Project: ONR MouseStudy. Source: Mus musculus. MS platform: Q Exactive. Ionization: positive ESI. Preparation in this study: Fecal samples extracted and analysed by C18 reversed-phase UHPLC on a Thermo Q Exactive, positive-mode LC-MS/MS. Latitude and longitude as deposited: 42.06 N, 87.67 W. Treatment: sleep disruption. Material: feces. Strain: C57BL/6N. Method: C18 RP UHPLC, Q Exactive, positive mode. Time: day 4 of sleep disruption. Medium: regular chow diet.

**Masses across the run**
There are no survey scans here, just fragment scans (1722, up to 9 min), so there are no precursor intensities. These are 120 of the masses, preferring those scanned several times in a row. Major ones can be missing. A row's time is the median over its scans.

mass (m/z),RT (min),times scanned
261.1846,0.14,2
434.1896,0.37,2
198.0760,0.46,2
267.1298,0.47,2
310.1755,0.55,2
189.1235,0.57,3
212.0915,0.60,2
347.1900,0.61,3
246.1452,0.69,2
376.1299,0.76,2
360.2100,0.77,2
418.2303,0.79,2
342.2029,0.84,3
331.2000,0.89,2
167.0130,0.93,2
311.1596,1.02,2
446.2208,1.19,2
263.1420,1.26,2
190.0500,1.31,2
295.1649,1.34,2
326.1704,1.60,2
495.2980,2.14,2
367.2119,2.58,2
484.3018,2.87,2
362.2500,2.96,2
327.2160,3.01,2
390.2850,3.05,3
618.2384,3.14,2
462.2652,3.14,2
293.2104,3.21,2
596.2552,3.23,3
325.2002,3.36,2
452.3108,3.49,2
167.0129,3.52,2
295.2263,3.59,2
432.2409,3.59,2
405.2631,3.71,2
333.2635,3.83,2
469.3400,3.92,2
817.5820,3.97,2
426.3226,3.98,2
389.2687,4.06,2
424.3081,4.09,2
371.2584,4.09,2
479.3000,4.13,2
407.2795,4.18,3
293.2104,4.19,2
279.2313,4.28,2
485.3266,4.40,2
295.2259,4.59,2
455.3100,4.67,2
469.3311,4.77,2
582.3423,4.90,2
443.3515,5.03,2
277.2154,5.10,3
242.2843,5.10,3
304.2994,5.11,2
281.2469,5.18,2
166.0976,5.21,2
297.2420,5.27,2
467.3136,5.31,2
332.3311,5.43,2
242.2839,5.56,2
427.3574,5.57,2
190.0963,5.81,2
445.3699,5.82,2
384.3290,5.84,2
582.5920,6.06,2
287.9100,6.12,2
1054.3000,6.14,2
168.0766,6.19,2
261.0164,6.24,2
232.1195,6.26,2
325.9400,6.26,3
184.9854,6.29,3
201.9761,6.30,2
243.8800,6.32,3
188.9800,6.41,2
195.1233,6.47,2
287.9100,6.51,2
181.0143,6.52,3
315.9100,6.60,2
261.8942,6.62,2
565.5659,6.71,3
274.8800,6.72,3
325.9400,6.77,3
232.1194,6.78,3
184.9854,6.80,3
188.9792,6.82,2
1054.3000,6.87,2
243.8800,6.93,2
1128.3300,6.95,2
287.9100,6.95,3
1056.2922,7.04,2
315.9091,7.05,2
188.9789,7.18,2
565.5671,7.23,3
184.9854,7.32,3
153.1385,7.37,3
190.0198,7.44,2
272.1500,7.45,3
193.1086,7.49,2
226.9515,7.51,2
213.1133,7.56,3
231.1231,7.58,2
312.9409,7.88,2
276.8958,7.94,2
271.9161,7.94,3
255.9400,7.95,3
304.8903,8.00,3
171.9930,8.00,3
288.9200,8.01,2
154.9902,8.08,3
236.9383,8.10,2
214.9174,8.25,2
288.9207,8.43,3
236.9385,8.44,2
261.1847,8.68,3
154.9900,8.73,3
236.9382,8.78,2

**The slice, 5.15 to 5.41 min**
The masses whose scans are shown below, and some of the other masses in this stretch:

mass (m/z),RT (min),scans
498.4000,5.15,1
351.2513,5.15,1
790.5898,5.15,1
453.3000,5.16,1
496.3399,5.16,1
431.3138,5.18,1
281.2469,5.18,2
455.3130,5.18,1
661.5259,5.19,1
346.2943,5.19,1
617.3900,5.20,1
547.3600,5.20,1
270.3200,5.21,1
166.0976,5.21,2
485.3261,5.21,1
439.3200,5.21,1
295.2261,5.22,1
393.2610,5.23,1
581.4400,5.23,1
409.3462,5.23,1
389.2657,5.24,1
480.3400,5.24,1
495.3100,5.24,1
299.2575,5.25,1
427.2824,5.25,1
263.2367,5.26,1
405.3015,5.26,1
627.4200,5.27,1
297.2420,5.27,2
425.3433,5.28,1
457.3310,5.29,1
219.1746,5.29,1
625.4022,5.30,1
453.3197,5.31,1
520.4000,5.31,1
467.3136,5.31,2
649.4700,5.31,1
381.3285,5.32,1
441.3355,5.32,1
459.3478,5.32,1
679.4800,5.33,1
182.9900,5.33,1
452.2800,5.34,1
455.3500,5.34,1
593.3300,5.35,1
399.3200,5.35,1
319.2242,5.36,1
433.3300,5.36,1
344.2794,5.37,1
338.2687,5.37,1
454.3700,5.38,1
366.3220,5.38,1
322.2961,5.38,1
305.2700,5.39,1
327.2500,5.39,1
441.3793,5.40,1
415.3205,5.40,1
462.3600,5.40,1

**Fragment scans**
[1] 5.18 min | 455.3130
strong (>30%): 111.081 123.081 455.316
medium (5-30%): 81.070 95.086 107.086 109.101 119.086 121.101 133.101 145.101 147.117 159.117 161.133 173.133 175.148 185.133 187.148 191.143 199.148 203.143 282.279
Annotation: Ion formula probably C29H43O4+. This scan alone may not settle the call.
Peak formulas, by exact mass:
- 81.070: C6H9+
- 95.086: C7H11+
- 107.086: C8H11+
- 109.101: C8H13+
- 111.081: C7H11O+
- 119.086: C9H11+
- 121.101: C9H13+
- 123.081: C8H11O+
- 133.101: C10H13+
- 145.101: C11H13+
- 147.117: C11H15+
- 159.117: C12H15+
- 161.133: C12H17+
- 173.133: C13H17+
- 175.148: C13H19+
- 185.133: C14H17+
- 187.148: C14H19+
- 191.143: C13H19O+
- 199.148: C15H19+
- 203.143: C14H19O+
- 455.316: C29H43O4+ precursor

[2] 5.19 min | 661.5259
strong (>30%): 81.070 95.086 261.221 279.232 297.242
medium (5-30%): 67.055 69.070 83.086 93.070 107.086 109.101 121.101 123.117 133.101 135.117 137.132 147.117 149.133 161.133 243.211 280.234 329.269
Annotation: Formula candidates: C37H73O9+, score 0.57; C36H74N2O6P+, score 0.12. If right, neutral C37H72O9, [M+H]+. Under C37H73O9+: assigned ions: 329.269 C19H37O4+, 297.242 C18H33O3+, 279.232 C18H31O2+, 261.221 C18H29O+, 243.211 C18H27+, 161.133 C12H17+, 149.133 C11H17+, 147.117 C11H15+, 137.132 C10H17+, 135.117 C10H15+, 133.101 C10H13+, 123.117 C9H15+, 121.101 C9H13+, 109.101 C8H13+, 107.086 C8H11+, 95.086 C7H11+, 93.070 C7H9+, 83.086 C6H11+, 81.070 C6H9+, 69.070 C5H9+, 67.055 C5H7+.

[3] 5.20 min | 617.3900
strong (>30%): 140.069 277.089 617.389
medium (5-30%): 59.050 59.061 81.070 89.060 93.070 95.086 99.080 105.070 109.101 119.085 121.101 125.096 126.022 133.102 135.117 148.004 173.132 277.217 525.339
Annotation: Ion formula probably C30H58NaO11+. Another ion of the same compound would help confirm this.
Peak formulas, by exact mass:
- 59.050: C3H7O+
- 81.070: C6H9+
- 89.060: C4H9O2+
- 93.070: C7H9+
- 95.086: C7H11+
- 99.080: C6H11O+
- 105.070: C8H9+
- 109.101: C8H13+
- 119.085: C9H11+
- 121.101: C9H13+
- 125.096: C8H13O+
- 133.102: C10H13+
- 135.117: C10H15+
- 173.132: C13H17+
- 277.089: C9H18NaO8+
- 277.217: C18H29O2+
- 617.389: C30H58NaO11+ precursor

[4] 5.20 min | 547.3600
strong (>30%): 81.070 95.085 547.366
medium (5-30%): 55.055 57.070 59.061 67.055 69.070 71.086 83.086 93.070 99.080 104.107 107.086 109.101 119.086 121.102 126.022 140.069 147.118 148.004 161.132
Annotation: Formula candidates: C27H51N2O9+, score 0.12. Low-mass fragments fit 147.118 C11H15+, 121.102 C9H13+, 119.086 C9H11+, 109.101 C8H13+, 107.086 C8H11+, 104.107 C5H14NO+, 95.085 C7H11+, 93.070 C7H9+, 83.086 C6H11+, 81.070 C6H9+, 71.086 C5H11+, 69.070 C5H9+, 67.055 C5H7+, 59.061 C2H7N2+, 57.070 C4H9+, 55.055 C4H7+.

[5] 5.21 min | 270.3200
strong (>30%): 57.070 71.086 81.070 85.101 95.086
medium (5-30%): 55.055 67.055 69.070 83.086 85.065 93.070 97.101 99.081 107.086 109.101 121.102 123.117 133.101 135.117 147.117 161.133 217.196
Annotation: Low-mass fragments fit 69.070 C5H9+, 67.055 C5H7+, 57.070 C4H9+, 55.055 C4H7+.

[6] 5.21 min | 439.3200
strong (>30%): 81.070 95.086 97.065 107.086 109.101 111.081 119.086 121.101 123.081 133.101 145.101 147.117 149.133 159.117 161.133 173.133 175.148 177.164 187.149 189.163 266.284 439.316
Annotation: Formula candidates: C24H43N2O5+, score 0.25. Low-mass fragments fit 173.133 C13H17+, 161.133 C12H17+, 159.117 C12H15+, 149.133 C11H17+, 147.117 C11H15+, 145.101 C11H13+, 133.101 C10H13+, 121.101 C9H13+, 119.086 C9H11+, 109.101 C8H13+, 107.086 C8H11+, 95.086 C7H11+, 81.070 C6H9+.

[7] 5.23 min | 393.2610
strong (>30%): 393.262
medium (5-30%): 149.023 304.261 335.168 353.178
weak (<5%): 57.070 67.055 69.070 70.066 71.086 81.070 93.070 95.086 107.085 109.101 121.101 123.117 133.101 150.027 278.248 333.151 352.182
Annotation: Composition C21H38NaO5+; not identified further. Another ion of the same compound would help confirm this.

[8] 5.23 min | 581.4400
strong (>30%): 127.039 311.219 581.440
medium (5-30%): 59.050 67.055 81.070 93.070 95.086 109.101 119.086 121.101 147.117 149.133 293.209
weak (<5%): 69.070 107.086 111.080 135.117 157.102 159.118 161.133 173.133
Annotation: Likely formula C32H62O7 ([M+Na]+, ion C32H62NaO7+). This scan alone may not settle the call.
Peak formulas, by exact mass:
- 59.050: C3H7O+
- 67.055: C5H7+
- 69.070: C5H9+
- 81.070: C6H9+
- 93.070: C7H9+
- 95.086: C7H11+
- 107.086: C8H11+
- 109.101: C8H13+
- 111.080: C7H11O+
- 119.086: C9H11+
- 121.101: C9H13+
- 127.039: C6H7O3+
- 135.117: C10H15+
- 147.117: C11H15+
- 149.133: C11H17+
- 157.102: C12H13+
- 159.118: C12H15+
- 161.133: C12H17+
- 173.133: C13H17+
- 293.209: C16H30NaO3+
- 311.219: C16H32NaO4+
- 581.440: C32H62NaO7+ precursor

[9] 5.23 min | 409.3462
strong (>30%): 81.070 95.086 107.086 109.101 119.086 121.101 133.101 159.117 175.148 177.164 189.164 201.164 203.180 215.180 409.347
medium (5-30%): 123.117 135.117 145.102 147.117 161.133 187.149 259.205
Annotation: Composition C29H45O+; not identified further. This scan alone may not settle the call.
Peak formulas, by exact mass:
- 81.070: C6H9+
- 95.086: C7H11+
- 107.086: C8H11+
- 109.101: C8H13+
- 119.086: C9H11+
- 121.101: C9H13+
- 123.117: C9H15+
- 133.101: C10H13+
- 135.117: C10H15+
- 145.102: C11H13+
- 147.117: C11H15+
- 159.117: C12H15+
- 161.133: C12H17+
- 175.148: C13H19+
- 177.164: C13H21+
- 187.149: C14H19+
- 189.164: C14H21+
- 201.164: C15H21+
- 203.180: C15H23+
- 215.180: C16H23+ loss of C13H22O
- 259.205: C18H27O+ loss of C11H18
- 409.347: C29H45O+ precursor

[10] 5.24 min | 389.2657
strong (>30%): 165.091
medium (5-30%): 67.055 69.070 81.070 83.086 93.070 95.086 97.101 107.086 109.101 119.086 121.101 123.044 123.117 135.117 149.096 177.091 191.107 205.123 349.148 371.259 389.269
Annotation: Likely formula C24H36O4 ([M+H]+, ion C24H37O4+).
Peak formulas, by exact mass:
- 67.055: C5H7+
- 69.070: C5H9+
- 81.070: C6H9+
- 83.086: C6H11+
- 93.070: C7H9+
- 95.086: C7H11+
- 97.101: C7H13+
- 107.086: C8H11+
- 109.101: C8H13+
- 119.086: C9H11+
- 121.101: C9H13+
- 123.044: C7H7O2+
- 123.117: C9H15+
- 135.117: C10H15+
- 149.096: C10H13O+
- 165.091: C10H13O2+
- 177.091: C11H13O2+
- 191.107: C12H15O2+ loss of C12H22O2
- 205.123: C13H17O2+ loss of C11H20O2
- 371.259: C24H35O3+ loss of H2O
- 389.269: C24H37O4+ precursor
Possible structures for C24H36O4 [M+H]+ (probability):
- CC(=CCCC(C)CCCC1(C)CCc2c(C)c(O)c(C)c(C)c2O1)C(=O)O (in silico) 0.12
- none of these 0.88

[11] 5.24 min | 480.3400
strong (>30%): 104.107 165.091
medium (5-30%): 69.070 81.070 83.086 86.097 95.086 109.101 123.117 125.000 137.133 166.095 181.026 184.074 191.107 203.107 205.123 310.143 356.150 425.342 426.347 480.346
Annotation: Low-mass fragments fit 137.133 C10H17+, 123.117 C9H15+, 109.101 C8H13+, 104.107 C5H14NO+, 95.086 C7H11+, 86.097 C5H12N+, 83.086 C6H11+, 81.070 C6H9+, 69.070 C5H9+.

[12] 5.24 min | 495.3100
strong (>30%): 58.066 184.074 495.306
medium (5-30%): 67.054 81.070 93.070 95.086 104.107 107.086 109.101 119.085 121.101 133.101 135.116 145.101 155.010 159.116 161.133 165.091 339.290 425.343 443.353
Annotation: Low-mass fragments fit 161.133 C12H17+, 109.101 C8H13+, 107.086 C8H11+, 104.107 C5H14NO+, 95.086 C7H11+, 93.070 C7H9+, 81.070 C6H9+, 67.054 C5H7+, 58.066 C3H8N+.

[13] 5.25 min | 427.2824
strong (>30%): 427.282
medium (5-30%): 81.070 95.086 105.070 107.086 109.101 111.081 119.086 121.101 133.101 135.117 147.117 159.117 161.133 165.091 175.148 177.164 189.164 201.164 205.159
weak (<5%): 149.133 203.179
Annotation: Ion formula probably C25H40NaO4+.
Peak formulas, by exact mass:
- 81.070: C6H9+
- 95.086: C7H11+
- 105.070: C8H9+
- 107.086: C8H11+
- 109.101: C8H13+
- 111.081: C7H11O+
- 119.086: C9H11+
- 121.101: C9H13+
- 133.101: C10H13+
- 135.117: C10H15+
- 147.117: C11H15+
- 149.133: C11H17+
- 159.117: C12H15+
- 161.133: C12H17+
- 165.091: C10H13O2+
- 175.148: C13H19+
- 177.164: C13H21+
- 189.164: C14H21+
- 201.164: C15H21+
- 203.179: C15H23+
- 205.159: C14H21O+
- 427.282: C25H40NaO4+ precursor

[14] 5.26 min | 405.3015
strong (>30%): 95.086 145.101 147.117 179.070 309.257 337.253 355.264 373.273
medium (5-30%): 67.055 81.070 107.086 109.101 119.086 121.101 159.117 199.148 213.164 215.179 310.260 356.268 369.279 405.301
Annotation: Tentative: methyl (3alpha)-3-hydroxy-12-oxocholan-24-oate (C25H40O4, [M+H]+), COC(=O)CCC(C)C1CCC2C3CCC4CC(O)CCC4(C)C3CC(=O)C12C, or a close isomer. Compound class: Lipids and lipid-like molecules / Steroids and steroid derivatives.
Peak formulas, by exact mass:
- 81.070: C6H9+
- 95.086: C7H11+
- 107.086: C8H11+
- 109.101: C8H13+
- 119.086: C9H11+
- 121.101: C9H13+
- 145.101: C11H13+
- 147.117: C11H15+
- 159.117: C12H15+
- 199.148: C15H19+
- 213.164: C16H21+ loss of C9H20O4
- 215.179: C16H23+ loss of C9H18O4
- 309.257: C23H33+
- 337.253: C24H33O+
- 355.264: C24H35O2+
- 369.279: C25H37O2+ loss of 2 H2O
- 373.273: C24H37O3+ loss of CH4O
- 405.301: C25H41O4+ precursor

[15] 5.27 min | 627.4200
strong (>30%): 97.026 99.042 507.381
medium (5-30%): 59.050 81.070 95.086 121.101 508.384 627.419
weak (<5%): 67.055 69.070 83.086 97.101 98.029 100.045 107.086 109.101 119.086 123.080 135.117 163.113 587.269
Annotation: Ion formula probably C36H60NaO7+. Another ion of the same compound would help confirm this.
Peak formulas, by exact mass:
- 59.050: C3H7O+
- 69.070: C5H9+
- 81.070: C6H9+
- 95.086: C7H11+
- 97.026: C3H6NaO2+
- 99.042: C3H8NaO2+
- 119.086: C9H11+
- 121.101: C9H13+
- 135.117: C10H15+
- 627.419: C36H60NaO7+ precursor

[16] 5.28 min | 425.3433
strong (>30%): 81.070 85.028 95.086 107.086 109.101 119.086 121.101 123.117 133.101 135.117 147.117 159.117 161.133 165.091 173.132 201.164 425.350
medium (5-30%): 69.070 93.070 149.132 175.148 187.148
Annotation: Composition C29H45O2+; not identified further.
Peak formulas, by exact mass:
- 69.070: C5H9+
- 81.070: C6H9+
- 85.028: C4H5O2+
- 93.070: C7H9+
- 95.086: C7H11+
- 107.086: C8H11+
- 109.101: C8H13+
- 119.086: C9H11+
- 121.101: C9H13+
- 123.117: C9H15+
- 133.101: C10H13+
- 135.117: C10H15+
- 147.117: C11H15+
- 149.132: C11H17+
- 159.117: C12H15+
- 161.133: C12H17+
- 165.091: C10H13O2+
- 173.132: C13H17+
- 175.148: C13H19+
- 187.148: C14H19+
- 201.164: C15H21+

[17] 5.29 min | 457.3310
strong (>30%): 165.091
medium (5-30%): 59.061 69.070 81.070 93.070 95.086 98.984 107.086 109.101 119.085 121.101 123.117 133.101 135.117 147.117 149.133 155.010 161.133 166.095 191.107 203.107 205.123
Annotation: Tentatively CC(=CCCC(C)=CCCC1(C)CCc2c(C)c(O)c(C)c(C)c2O1)CCC=C(CO)CO or a related isomer (C29H44O4, [M+H]+). Class: Prenol lipids.
Peak formulas, by exact mass:
- 69.070: C5H9+
- 81.070: C6H9+
- 93.070: C7H9+
- 95.086: C7H11+
- 107.086: C8H11+
- 109.101: C8H13+
- 119.085: C9H11+
- 121.101: C9H13+
- 123.117: C9H15+
- 133.101: C10H13+
- 135.117: C10H15+
- 147.117: C11H15+
- 149.133: C11H17+
- 161.133: C12H17+
- 165.091: C10H13O2+
- 191.107: C12H15O2+
- 203.107: C13H15O2+
- 205.123: C13H17O2+
Possible structures for C29H44O4 [M+H]+ (probability):
- CC(=CCCC(C)=CCCC1(C)CCc2c(C)c(O)c(C)c(C)c2O1)CCC=C(CO)CO 0.15
- CC(=CCCC1(C)CCc2c(C)c(O)c(C)c(C)c2O1)CCC=C(C)CCCC(C)C(=O)O (in silico) 0.05
- none of these 0.80

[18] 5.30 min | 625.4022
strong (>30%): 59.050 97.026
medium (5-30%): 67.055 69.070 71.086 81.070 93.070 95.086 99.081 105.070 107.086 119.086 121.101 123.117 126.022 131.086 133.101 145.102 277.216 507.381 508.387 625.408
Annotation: Likely formula C36H58O7 ([M+Na]+, ion C36H58NaO7+).
Peak formulas, by exact mass:
- 59.050: C3H7O+
- 67.055: C5H7+
- 69.070: C5H9+
- 71.086: C5H11+
- 81.070: C6H9+
- 93.070: C7H9+
- 95.086: C7H11+
- 97.026: C3H6NaO2+
- 99.081: C6H11O+
- 105.070: C8H9+
- 107.086: C8H11+
- 119.086: C9H11+
- 121.101: C9H13+
- 123.117: C9H15+
- 131.086: C10H11+
- 133.101: C10H13+
- 145.102: C11H13+
- 625.408: C36H58NaO7+ precursor

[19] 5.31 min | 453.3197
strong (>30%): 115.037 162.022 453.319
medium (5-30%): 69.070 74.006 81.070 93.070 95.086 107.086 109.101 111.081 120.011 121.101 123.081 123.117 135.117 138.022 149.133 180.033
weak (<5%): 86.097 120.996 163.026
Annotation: Likely formula C24H46O6 ([M+Na]+, ion C24H46NaO6+). This scan alone may not settle the call.
Peak formulas, by exact mass:
- 69.070: C5H9+
- 81.070: C6H9+
- 93.070: C7H9+
- 95.086: C7H11+
- 107.086: C8H11+
- 109.101: C8H13+
- 111.081: C7H11O+
- 115.037: C3H8NaO3+
- 121.101: C9H13+
- 123.081: C8H11O+
- 123.117: C9H15+
- 135.117: C10H15+
- 149.133: C11H17+
- 453.319: C24H46NaO6+ precursor

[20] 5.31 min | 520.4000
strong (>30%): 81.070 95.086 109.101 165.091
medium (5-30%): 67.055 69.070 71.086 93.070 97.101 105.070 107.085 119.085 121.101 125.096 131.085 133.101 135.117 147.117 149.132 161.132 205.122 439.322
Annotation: Ion formula probably C31H54NO5+.
Peak formulas, by exact mass:
- 67.055: C5H7+
- 69.070: C5H9+
- 71.086: C5H11+
- 81.070: C6H9+
- 93.070: C7H9+
- 95.086: C7H11+
- 97.101: C7H13+
- 105.070: C8H9+
- 107.085: C8H11+
- 109.101: C8H13+
- 119.085: C9H11+
- 121.101: C9H13+
- 125.096: C8H13O+
- 131.085: C10H11+
- 133.101: C10H13+
- 135.117: C10H15+
- 147.117: C11H15+
- 149.132: C11H17+
- 161.132: C12H17+
- 165.091: C10H13O2+
- 205.122: C13H17O2+
- 439.322: C29H43O3+

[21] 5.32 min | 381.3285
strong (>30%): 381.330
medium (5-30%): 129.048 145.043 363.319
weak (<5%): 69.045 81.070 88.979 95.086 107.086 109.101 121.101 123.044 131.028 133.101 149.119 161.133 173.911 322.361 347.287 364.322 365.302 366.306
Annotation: Neutral losses: H2O to 363.319. Low-mass fragments fit 109.101 C8H13+, 107.086 C8H11+, 95.086 C7H11+, 81.070 C6H9+.

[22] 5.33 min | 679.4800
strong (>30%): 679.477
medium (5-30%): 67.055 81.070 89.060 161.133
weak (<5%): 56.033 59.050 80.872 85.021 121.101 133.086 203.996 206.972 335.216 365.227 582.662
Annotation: Low-mass fragments fit 161.133 C12H17+, 89.060 C4H9O2+, 81.070 C6H9+, 67.055 C5H7+, 59.050 C3H7O+.

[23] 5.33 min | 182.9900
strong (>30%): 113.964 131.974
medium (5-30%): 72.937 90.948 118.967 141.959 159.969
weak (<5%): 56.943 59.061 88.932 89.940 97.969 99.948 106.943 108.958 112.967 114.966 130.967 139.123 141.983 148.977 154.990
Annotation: Reads as inorganic or metal-containing ion.

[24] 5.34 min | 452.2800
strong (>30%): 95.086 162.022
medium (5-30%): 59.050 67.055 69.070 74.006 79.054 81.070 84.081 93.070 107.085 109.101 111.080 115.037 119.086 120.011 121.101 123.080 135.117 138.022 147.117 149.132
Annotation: Ion formula probably C25H42NO4S+. This scan alone may not settle the call.
Peak formulas, by exact mass:
- 59.050: C3H7O+
- 67.055: C5H7+
- 69.070: C5H9+
- 74.006: C2H4NS+
- 79.054: C6H7+
- 81.070: C6H9+
- 84.081: C5H10N+
- 93.070: C7H9+
- 95.086: C7H11+
- 107.085: C8H11+
- 109.101: C8H13+
- 111.080: C7H11O+
- 119.086: C9H11+
- 120.011: C3H6NO2S+
- 121.101: C9H13+
- 123.080: C8H11O+
- 135.117: C10H15+
- 138.022: C3H8NO3S+
- 147.117: C11H15+
- 149.132: C11H17+
- 162.022: C5H8NO3S+
Possible structures for C25H41NO4S [M+H]+ (probability):
- CC(=O)NC(CS(=O)CC=C(C)CCC=C(C)CCC=C(C)CCC=C(C)C)C(=O)O 0.33
- none of these 0.67

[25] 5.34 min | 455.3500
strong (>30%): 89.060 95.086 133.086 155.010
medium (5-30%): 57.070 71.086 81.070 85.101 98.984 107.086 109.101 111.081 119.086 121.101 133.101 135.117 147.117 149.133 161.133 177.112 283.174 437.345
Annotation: Low-mass fragments fit 161.133 C12H17+, 149.133 C11H17+, 147.117 C11H15+, 135.117 C10H15+, 133.101 C10H13+, 121.101 C9H13+, 119.086 C9H11+, 109.101 C8H13+, 107.086 C8H11+, 95.086 C7H11+, 89.060 C4H9O2+, 85.101 C6H13+, 81.070 C6H9+, 71.086 C5H11+, 57.070 C4H9+.

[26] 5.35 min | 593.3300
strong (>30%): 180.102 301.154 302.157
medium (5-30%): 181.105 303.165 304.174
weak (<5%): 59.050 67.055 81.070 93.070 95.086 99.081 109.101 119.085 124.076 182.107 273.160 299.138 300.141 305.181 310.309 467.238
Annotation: Composition C33H45N4O6+; not identified further. Class: Tetrapyrroles and derivatives.
Peak formulas, by exact mass:
- 59.050: C3H7O+
- 180.102: C10H14NO2+
- 301.154: C17H21N2O3+
- 302.157: C12H22N4O5+•
- 303.165: C12H23N4O5+

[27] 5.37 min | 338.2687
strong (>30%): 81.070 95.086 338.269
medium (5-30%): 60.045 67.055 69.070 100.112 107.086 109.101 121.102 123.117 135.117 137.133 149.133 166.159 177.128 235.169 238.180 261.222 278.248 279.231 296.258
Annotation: Composition C20H36NO3+; not identified further.
Peak formulas, by exact mass:
- 60.045: C2H6NO+
- 67.055: C5H7+
- 69.070: C5H9+
- 81.070: C6H9+
- 95.086: C7H11+
- 100.112: C6H14N+
- 107.086: C8H11+
- 109.101: C8H13+
- 121.102: C9H13+
- 123.117: C9H15+
- 135.117: C10H15+
- 137.133: C10H17+
- 149.133: C11H17+ loss of C9H19NO3
- 166.159: C11H20N+ loss of C9H16O3
- 177.128: C12H17O+ loss of C8H19NO2
- 235.169: C15H23O2+ loss of C5H13NO
- 238.180: C14H24NO2+ loss of C6H12O
- 261.222: C18H29O+ loss of C2H7NO2
- 278.248: C18H32NO+ loss of C2H4O2
- 279.231: C18H31O2+ loss of C2H5NO
- 296.258: C18H34NO2+ loss of C2H2O
- 338.269: C20H36NO3+ precursor

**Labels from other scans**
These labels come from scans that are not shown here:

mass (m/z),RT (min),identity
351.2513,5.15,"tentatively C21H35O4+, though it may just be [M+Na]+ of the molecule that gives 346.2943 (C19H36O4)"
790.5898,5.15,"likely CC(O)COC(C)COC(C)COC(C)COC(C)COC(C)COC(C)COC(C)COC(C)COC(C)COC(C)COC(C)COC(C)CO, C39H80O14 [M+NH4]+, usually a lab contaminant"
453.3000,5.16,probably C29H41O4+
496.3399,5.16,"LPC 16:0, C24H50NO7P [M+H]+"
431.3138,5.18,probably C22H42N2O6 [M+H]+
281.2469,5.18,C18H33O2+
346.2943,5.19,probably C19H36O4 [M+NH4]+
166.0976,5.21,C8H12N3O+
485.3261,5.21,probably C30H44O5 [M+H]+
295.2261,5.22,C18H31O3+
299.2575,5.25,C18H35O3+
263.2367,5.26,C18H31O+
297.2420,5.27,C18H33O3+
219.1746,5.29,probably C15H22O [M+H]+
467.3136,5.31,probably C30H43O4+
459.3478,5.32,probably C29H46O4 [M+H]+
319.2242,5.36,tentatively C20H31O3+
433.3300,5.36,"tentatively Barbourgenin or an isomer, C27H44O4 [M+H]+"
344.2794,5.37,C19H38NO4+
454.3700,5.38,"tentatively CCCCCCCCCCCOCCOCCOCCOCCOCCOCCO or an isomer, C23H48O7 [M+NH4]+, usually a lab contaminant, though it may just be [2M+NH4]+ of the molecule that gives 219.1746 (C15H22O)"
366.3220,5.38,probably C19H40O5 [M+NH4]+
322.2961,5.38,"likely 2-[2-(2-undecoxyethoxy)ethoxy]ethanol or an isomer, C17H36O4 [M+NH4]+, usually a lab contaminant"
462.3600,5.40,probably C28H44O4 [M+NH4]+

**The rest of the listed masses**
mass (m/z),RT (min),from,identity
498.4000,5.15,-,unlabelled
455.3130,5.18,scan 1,tentatively C29H43O4+
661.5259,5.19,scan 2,unlabelled
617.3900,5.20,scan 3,tentatively C30H58NaO11+
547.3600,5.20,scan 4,unlabelled
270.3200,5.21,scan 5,unlabelled
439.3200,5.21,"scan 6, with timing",probably [M+H-H2O]+ of the molecule that gives 457.3310 (C29H44O4)
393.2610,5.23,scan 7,probably C21H38NaO5+
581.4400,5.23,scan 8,probably C32H62O7 [M+Na]+
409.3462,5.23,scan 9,probably C29H45O+
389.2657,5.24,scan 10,probably C24H36O4 [M+H]+
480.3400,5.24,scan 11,unlabelled
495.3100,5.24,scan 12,unlabelled
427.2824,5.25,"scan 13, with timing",probably [M+Na]+ of the molecule that gives 405.3015 (C25H40O4)
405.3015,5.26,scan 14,"tentatively methyl (3alpha)-3-hydroxy-12-oxocholan-24-oate or an isomer, C25H40O4 [M+H]+"
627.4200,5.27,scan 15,tentatively C36H60NaO7+
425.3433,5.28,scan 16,C29H45O2+
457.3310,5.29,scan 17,"tentatively CC(=CCCC(C)=CCCC1(C)CCc2c(C)c(O)c(C)c(C)c2O1)CCC=C(CO)CO or an isomer, C29H44O4 [M+H]+"
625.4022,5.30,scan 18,probably C36H58O7 [M+Na]+
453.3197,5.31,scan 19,probably C24H46O6 [M+Na]+
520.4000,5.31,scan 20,tentatively C31H54NO5+
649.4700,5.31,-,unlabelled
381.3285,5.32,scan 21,unlabelled
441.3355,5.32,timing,probably [M+H-H2O]+ of the molecule that gives 459.3478 (C29H46O4)
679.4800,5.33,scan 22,unlabelled
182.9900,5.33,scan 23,probably an inorganic or metal-containing ion
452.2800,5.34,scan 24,tentatively C25H42NO4S+
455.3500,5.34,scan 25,unlabelled
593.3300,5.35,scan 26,C33H45N4O6+
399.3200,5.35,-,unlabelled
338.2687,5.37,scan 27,C20H36NO3+
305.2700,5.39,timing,"probably [M+H]+ of the molecule that gives 322.2961 (likely 2-[2-(2-undecoxyethoxy)ethoxy]ethanol or an isomer), usually a lab contaminant"
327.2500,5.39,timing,"probably [M+Na]+ of the molecule that gives 322.2961 (likely 2-[2-(2-undecoxyethoxy)ethoxy]ethanol or an isomer), usually a lab contaminant"
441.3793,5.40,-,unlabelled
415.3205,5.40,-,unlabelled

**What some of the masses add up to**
- At 5.26 min, 2 masses probably come from one molecule, tentatively methyl (3alpha)-3-hydroxy-12-oxocholan-24-oate or an isomer (C25H40O4): 405.3015 [M+H]+ and 427.2824 [M+Na]+.
- At 5.29 min, 2 masses probably come from one molecule, tentatively CC(=CCCC(C)=CCCC1(C)CCc2c(C)c(O)c(C)c(C)c2O1)CCC=C(CO)CO or an isomer (C29H44O4): 457.3310 [M+H]+ and 439.3200 [M+H-H2O]+.
- At 5.32 min, 2 masses probably come from one molecule, C29H46O4: 459.3478 [M+H]+ and 441.3355 [M+H-H2O]+.
- At 5.38 min, 3 masses probably come from one molecule, likely 2-[2-(2-undecoxyethoxy)ethoxy]ethanol or an isomer (C17H36O4), usually a lab contaminant: 322.2961 [M+NH4]+, 305.2700 [M+H]+ and 327.2500 [M+Na]+.